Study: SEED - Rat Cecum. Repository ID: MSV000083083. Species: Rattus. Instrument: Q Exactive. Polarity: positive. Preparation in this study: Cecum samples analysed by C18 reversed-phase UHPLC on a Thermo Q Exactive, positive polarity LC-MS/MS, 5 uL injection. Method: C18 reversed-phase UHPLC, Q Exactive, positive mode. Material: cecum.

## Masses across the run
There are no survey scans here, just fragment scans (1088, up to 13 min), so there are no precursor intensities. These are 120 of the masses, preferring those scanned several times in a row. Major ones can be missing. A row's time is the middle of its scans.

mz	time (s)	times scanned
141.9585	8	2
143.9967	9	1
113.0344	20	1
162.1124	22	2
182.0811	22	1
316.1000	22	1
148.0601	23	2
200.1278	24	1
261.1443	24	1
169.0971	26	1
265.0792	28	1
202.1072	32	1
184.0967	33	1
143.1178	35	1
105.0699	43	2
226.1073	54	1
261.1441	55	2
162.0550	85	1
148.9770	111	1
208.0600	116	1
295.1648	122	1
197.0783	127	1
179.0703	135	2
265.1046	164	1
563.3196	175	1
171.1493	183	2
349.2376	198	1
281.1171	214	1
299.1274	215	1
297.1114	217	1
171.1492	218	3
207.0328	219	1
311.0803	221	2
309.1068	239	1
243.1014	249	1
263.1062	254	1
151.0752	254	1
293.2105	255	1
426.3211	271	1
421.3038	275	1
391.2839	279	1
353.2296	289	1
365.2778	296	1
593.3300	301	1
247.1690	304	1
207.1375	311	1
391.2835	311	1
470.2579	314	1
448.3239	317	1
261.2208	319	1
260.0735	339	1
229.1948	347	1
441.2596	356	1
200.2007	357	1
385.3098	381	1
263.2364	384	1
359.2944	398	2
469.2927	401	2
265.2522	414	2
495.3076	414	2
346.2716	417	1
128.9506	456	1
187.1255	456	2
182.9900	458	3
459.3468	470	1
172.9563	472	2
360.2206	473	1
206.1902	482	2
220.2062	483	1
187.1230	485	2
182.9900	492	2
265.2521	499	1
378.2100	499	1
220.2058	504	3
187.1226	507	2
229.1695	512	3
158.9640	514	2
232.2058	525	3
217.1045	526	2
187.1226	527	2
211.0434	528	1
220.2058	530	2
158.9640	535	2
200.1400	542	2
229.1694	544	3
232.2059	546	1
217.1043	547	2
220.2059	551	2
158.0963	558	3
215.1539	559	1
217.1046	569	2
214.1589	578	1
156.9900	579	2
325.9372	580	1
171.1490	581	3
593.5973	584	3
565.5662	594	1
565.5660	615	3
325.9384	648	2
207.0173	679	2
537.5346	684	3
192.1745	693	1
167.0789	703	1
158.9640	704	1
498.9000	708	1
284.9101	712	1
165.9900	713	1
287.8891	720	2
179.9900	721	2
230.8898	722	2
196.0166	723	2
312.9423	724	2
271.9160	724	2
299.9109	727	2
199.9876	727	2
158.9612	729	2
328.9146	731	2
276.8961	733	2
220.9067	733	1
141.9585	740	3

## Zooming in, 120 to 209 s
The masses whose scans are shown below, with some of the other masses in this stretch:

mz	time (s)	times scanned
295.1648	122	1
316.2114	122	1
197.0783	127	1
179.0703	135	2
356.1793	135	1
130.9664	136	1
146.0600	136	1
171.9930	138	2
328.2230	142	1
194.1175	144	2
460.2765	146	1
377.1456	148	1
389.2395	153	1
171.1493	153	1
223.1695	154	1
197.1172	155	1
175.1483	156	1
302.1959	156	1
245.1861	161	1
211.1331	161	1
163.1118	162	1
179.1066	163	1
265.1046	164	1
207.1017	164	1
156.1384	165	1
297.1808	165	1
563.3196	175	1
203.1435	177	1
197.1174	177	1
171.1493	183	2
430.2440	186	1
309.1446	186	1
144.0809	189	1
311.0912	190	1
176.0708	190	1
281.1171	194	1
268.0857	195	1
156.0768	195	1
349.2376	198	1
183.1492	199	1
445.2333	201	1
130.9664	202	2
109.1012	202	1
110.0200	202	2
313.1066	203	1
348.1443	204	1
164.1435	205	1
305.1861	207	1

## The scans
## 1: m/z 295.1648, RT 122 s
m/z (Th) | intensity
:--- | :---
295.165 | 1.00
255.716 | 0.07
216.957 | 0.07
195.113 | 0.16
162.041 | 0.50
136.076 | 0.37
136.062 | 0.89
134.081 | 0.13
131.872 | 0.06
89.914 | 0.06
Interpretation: Tentative composition C15H23N2O4+. This scan alone may not settle the call.

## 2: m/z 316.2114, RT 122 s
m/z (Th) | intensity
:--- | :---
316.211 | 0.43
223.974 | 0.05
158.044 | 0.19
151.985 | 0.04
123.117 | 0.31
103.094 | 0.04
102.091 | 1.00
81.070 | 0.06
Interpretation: C16H30NO5+; most likely C16H29NO5 as [M+H]+. No structure assigned. Estimated probability 0.88. Likely class: Fatty Acyls.
Annotated peaks:
- 316.211: precursor
- 158.044: C6H8NO4+
- 123.117: C9H15+
- 102.091: C5H12NO+
- 81.070: C6H9+
Candidates for C16H29NO5 [M+H]+, with the chance of each:
- COC(=O)CCC(=O)OCCN1C(C)(C)CC(O)CC1(C)C 11%
- CC1(C)CC(OC(=O)CCCC(=O)O)CC(C)(C)N1CCO (in silico) 3%
- COC(=O)CCC(=O)OC1CC(C)(C)N(CCO)C(C)(C)C1 (in silico) 3%
- not listed 83%

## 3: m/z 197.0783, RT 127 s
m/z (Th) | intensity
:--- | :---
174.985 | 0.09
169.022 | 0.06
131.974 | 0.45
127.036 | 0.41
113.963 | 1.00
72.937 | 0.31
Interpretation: Tentative composition C8H14NaO4+. This scan alone may not settle the call. Some main peaks are unassigned, so the spectrum may be mixed.

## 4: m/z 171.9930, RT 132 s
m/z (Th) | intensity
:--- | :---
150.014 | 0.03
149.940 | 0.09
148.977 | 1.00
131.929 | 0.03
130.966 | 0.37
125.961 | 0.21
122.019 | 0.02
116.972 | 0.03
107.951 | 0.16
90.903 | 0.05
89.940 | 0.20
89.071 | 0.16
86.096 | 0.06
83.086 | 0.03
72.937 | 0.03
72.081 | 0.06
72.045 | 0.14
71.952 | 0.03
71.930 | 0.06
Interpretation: Likely inorganic or metal-containing ion. Estimated probability 0.80.

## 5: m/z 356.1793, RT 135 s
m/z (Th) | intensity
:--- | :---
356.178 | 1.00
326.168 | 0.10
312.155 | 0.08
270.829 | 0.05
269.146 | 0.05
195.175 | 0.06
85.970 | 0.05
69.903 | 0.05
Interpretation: Tentative composition C14H27N3NaO6+. This scan alone may not settle the call.

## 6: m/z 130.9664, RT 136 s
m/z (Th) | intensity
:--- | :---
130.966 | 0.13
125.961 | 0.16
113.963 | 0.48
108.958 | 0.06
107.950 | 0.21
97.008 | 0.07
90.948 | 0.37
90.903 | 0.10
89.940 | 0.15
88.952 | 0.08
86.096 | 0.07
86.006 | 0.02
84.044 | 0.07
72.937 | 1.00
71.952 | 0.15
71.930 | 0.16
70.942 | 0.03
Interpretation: Likely inorganic or metal-containing ion. Estimated probability 0.80.

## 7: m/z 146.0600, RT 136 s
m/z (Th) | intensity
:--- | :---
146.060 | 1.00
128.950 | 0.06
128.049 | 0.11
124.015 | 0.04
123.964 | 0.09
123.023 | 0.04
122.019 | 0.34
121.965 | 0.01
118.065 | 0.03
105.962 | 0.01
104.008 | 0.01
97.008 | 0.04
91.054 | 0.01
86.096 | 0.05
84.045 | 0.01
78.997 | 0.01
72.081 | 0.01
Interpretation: The ion is C9H8NO+.

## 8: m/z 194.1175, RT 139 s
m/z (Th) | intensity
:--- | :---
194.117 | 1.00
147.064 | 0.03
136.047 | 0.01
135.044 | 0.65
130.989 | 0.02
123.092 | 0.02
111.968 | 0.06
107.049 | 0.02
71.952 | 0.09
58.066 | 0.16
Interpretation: C11H16NO2+; most likely C11H16NO2 as [M]+. No structure assigned. This scan alone may not settle the call. Estimated probability 0.76.
Annotated peaks:
- 194.117: precursor
- 135.044: C8H7O2+
- 58.066: C3H8N+
Candidates for C11H16NO2 [M]+, with the chance of each:
- (4-carboxyphenyl)methyl-trimethylazanium, C[N+](C)(C)Cc1ccc(C(=O)O)cc1 43%
- (3-carboxyphenyl)methyl-trimethylazanium, C[N+](C)(C)Cc1cccc(C(=O)O)c1 3%
- not listed 54%

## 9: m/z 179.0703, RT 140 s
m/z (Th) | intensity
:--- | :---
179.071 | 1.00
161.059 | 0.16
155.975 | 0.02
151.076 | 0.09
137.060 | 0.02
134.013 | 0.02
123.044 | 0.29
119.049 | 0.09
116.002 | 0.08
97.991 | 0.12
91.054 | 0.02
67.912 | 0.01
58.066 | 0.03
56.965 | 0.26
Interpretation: C10H11O3+; most likely C10H10O3 as [M+H]+. No structure assigned. Estimated probability 0.76.
Annotated peaks:
- 179.071: precursor
- 161.059: C10H9O2+
- 151.076: C9H11O2+
- 137.060: C8H9O2+
- 123.044: C7H7O2+
- 119.049: C8H7O+
- 91.054: C7H7+
Candidates for C10H10O3 [M+H]+, with the chance of each:
- 5,6-dihydroxy-2-methyl-2,3-dihydroinden-1-one, CC1Cc2cc(O)c(O)cc2C1=O 9%
- Coniferyl aldehyde, COc1cc(C=CC=O)ccc1O 5%
- not listed 86%

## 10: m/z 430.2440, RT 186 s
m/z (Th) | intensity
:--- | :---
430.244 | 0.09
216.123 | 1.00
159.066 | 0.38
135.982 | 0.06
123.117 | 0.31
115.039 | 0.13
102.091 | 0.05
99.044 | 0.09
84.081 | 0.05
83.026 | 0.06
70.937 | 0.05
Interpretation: Likely COC(=O)CCC(=O)OCCN1C(C)(C)CC(OC(=O)CCC(=O)OC)CC1(C)C (C21H35NO8, [M+H]+). Estimated probability 0.77. Likely class: Carboxylic acids and derivatives.
Annotated peaks:
- 430.244: precursor
- 216.123: C10H18NO4+
- 159.066: C7H11O4+
- 123.117: C9H15+
- 115.039: C5H7O3+
- 102.091: C5H12NO+
- 99.044: C5H7O2+
- 84.081: C5H10N+ tetrahydropyridinium (piperidine type)
Candidates for C21H35NO8 [M+H]+, with the chance of each:
- COC(=O)CCC(=O)OCCN1C(C)(C)CC(OC(=O)CCC(=O)OC)CC1(C)C 77%
- not listed 23%

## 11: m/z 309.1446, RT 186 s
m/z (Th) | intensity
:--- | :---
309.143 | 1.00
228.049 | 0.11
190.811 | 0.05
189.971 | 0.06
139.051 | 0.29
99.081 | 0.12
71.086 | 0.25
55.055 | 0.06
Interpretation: C15H21N2O5+; most likely C15H20N2O5 as [M+H]+. No structure assigned. This scan alone may not settle the call. Estimated probability 0.88.
Annotated peaks:
- 309.143: precursor
- 139.051: C6H7N2O2+
- 99.081: C6H11O+
- 71.086: C5H11+
- 55.055: C4H7+

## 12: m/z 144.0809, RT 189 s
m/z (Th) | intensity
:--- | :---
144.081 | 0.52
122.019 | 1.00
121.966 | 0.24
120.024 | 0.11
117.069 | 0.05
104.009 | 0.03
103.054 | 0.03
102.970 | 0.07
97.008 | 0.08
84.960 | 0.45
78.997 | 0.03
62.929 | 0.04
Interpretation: Tentative composition C10H10N+. The call may need more than this one scan. Some main peaks are unassigned, so the spectrum may be mixed.

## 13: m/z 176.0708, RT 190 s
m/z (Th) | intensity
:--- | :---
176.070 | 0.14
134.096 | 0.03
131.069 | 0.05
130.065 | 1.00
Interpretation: Likely Indole-3-acetic acid, O=C(O)Cc1c[nH]c2ccccc12 (C10H9NO2, [M+H]+). Estimated probability 0.77. Likely class: Indoles and derivatives.
Annotated peaks:
- 176.070: precursor
- 130.065: C9H8N+ indolylmethyl (quinolinium)
Candidates for C10H9NO2 [M+H]+, with the chance of each:
- Indole-3-acetic acid, O=C(O)Cc1c[nH]c2ccccc12 77%
- not listed 23%

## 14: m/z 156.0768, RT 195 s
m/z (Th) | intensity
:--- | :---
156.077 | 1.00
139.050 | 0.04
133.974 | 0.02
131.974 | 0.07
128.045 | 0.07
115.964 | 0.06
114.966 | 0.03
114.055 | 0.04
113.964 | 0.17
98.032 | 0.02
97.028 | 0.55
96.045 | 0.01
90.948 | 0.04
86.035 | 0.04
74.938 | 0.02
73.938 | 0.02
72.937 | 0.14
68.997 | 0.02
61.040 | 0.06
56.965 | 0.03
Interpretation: C6H10N3O2+; most likely C6H9N3O2 as [M+H]+. No structure assigned. Estimated probability 0.77.
Annotated peaks:
- 156.077: precursor
- 139.050: C6H7N2O2+
- 128.045: C4H6N3O2+
- 114.055: C5H8NO2+
- 97.028: C5H5O2+
- 68.997: C3HO2+
Candidates for C6H9N3O2 [M+H]+, with the chance of each:
- 5-ethyl-2-imino-1,3-diazinane-4,6-dione, CCC1C(=O)NC(=N)NC1=O 34%
- 2-amino-3,5,6,7a-tetrahydrofuro[2,3-d]pyrimidin-4-ol, NC1=NC2OCCC2=C(O)N1 4%
- not listed 62%

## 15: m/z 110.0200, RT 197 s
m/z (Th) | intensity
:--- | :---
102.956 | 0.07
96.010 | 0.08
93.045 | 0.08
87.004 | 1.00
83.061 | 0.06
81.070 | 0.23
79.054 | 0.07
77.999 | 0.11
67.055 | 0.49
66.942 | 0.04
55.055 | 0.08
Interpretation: Likely inorganic or metal-containing ion. This scan alone may not settle the call. Estimated probability 0.90.

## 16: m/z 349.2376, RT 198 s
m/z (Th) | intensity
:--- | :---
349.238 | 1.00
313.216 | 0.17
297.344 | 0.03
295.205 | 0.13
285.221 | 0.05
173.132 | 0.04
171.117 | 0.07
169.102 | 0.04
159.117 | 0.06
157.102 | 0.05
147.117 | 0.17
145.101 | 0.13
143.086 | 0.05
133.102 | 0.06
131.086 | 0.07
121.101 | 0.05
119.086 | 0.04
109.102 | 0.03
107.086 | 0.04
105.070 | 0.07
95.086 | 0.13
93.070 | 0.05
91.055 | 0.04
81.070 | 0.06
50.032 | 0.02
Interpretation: [M+H]+ of C21H32O4; best candidate, uncertain: Alfadolone, CC12CC(=O)C3C(CCC4CC(O)CCC43C)C1CCC2C(=O)CO. Estimated probability 0.54. Likely class: Steroids and steroid derivatives.
Annotated peaks:
- 349.238: precursor
- 313.216: C21H29O2+
- 295.205: C21H27O+
- 285.221: C20H29O+
- 173.132: C13H17+
- 171.117: C13H15+
- 159.117: C12H15+
- 157.102: C12H13+
- 147.117: C11H15+
- 145.101: C11H13+
- 143.086: C11H11+
- 133.102: C10H13+
- 131.086: C10H11+
- 121.101: C9H13+
- 119.086: C9H11+
- 109.102: C8H13+
- 107.086: C8H11+
- 105.070: C8H9+
- 95.086: C7H11+
- 93.070: C7H9+
- 91.055: C7H7+
- 81.070: C6H9+
Candidates for C21H32O4 [M+H]+, with the chance of each:
- Alfadolone, CC12CC(=O)C3C(CCC4CC(O)CCC43C)C1CCC2C(=O)CO 54%
- CC(=O)C1(O)CCC2C3CCC4CC(O)CCC4(C)C3C(=O)CC21C 8%
- not listed 38%

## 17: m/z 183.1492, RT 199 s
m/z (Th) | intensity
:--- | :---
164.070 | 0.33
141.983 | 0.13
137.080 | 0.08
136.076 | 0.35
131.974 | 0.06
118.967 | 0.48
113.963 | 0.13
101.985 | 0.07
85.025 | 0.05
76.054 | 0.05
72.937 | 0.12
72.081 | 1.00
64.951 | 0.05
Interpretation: The ion is C10H19N2O+. Some main peaks are unassigned, so the spectrum may be mixed.

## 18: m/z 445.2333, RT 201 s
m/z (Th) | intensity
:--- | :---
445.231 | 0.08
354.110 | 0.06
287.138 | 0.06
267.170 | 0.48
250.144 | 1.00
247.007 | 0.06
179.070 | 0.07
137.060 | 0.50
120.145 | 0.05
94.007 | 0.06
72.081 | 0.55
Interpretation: [M+H]+ of C24H32N2O6; best candidate, uncertain: JBIR-94, COc1cc(CCC(=O)NCCCCNC(=O)CCc2ccc(O)c(OC)c2)ccc1O. Estimated probability 0.69. Likely class: Phenols.
Annotated peaks:
- 445.231: precursor
- 287.138: C16H19N2O3+
- 267.170: C14H23N2O3+
- 250.144: C14H20NO3+
- 179.070: C10H11O3+
- 137.060: C8H9O2+
- 72.081: C4H10N+
Candidates for C24H32N2O6 [M+H]+, with the chance of each:
- JBIR-94, COc1cc(CCC(=O)NCCCCNC(=O)CCc2ccc(O)c(OC)c2)ccc1O 69%
- not listed 31%

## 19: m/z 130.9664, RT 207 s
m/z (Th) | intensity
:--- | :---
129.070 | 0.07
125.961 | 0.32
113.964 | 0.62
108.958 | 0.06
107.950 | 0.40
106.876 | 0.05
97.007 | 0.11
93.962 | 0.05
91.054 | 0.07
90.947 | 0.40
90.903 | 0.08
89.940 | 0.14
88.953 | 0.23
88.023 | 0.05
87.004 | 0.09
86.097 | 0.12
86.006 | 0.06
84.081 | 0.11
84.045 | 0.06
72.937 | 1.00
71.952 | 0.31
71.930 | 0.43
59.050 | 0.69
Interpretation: Likely inorganic or metal-containing ion. Estimated probability 0.80.

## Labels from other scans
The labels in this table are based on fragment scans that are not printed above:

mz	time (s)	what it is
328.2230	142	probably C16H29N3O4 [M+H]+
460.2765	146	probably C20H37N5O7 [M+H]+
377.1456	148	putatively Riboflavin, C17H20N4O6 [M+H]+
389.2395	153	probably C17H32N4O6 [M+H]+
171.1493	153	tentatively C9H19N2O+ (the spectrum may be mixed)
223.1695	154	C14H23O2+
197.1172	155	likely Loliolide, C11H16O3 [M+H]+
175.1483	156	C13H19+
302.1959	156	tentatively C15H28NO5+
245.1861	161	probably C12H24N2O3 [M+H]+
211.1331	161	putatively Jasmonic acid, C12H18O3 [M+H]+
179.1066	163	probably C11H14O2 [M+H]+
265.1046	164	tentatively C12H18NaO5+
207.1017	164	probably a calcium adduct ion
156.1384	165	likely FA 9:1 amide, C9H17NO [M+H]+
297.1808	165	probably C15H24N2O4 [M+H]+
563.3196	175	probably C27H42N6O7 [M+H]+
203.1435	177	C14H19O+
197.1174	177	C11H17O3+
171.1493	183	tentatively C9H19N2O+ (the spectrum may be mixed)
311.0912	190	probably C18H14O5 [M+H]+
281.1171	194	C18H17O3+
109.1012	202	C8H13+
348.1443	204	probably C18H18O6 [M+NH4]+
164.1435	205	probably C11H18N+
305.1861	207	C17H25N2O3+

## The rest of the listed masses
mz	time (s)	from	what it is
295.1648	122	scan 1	tentatively C15H23N2O4+
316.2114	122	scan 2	probably C16H29NO5 [M+H]+
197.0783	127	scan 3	tentatively C8H14NaO4+ (the spectrum may be mixed)
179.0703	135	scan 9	probably C10H10O3 [M+H]+
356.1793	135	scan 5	tentatively C14H27N3NaO6+
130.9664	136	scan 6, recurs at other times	probably an inorganic or metal-containing ion (perhaps background, or a peak's tail)
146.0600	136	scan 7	probably C9H8NO+
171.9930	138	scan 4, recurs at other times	probably an inorganic or metal-containing ion (perhaps background, or a peak's tail)
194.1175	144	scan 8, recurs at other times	probably C11H16NO2 [M]+ (perhaps background, or a peak's tail)
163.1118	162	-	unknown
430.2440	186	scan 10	likely COC(=O)CCC(=O)OCCN1C(C)(C)CC(OC(=O)CCC(=O)OC)CC1(C)C, C21H35NO8 [M+H]+, usually a lab contaminant
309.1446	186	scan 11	probably C15H20N2O5 [M+H]+
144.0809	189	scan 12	tentatively C10H10N+ (the spectrum may be mixed)
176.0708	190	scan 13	likely Indole-3-acetic acid, C10H9NO2 [M+H]+
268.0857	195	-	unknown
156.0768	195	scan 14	probably C6H9N3O2 [M+H]+
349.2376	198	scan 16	tentatively Alfadolone, C21H32O4 [M+H]+
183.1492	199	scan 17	probably C10H19N2O+ (the spectrum may be mixed)
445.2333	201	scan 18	tentatively JBIR-94, C24H32N2O6 [M+H]+
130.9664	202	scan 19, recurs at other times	probably an inorganic or metal-containing ion (perhaps background, or a peak's tail)
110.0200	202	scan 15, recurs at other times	probably an inorganic or metal-containing ion (perhaps background, or a peak's tail)
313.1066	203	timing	probably [M+H-H2O]+ of the molecule that gives 348.1443 (C18H18O6)

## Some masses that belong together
- At 204 s, 2 masses probably come from one molecule, C18H18O6: 348.1443 [M+NH4]+ and 313.1066 [M+H-H2O]+.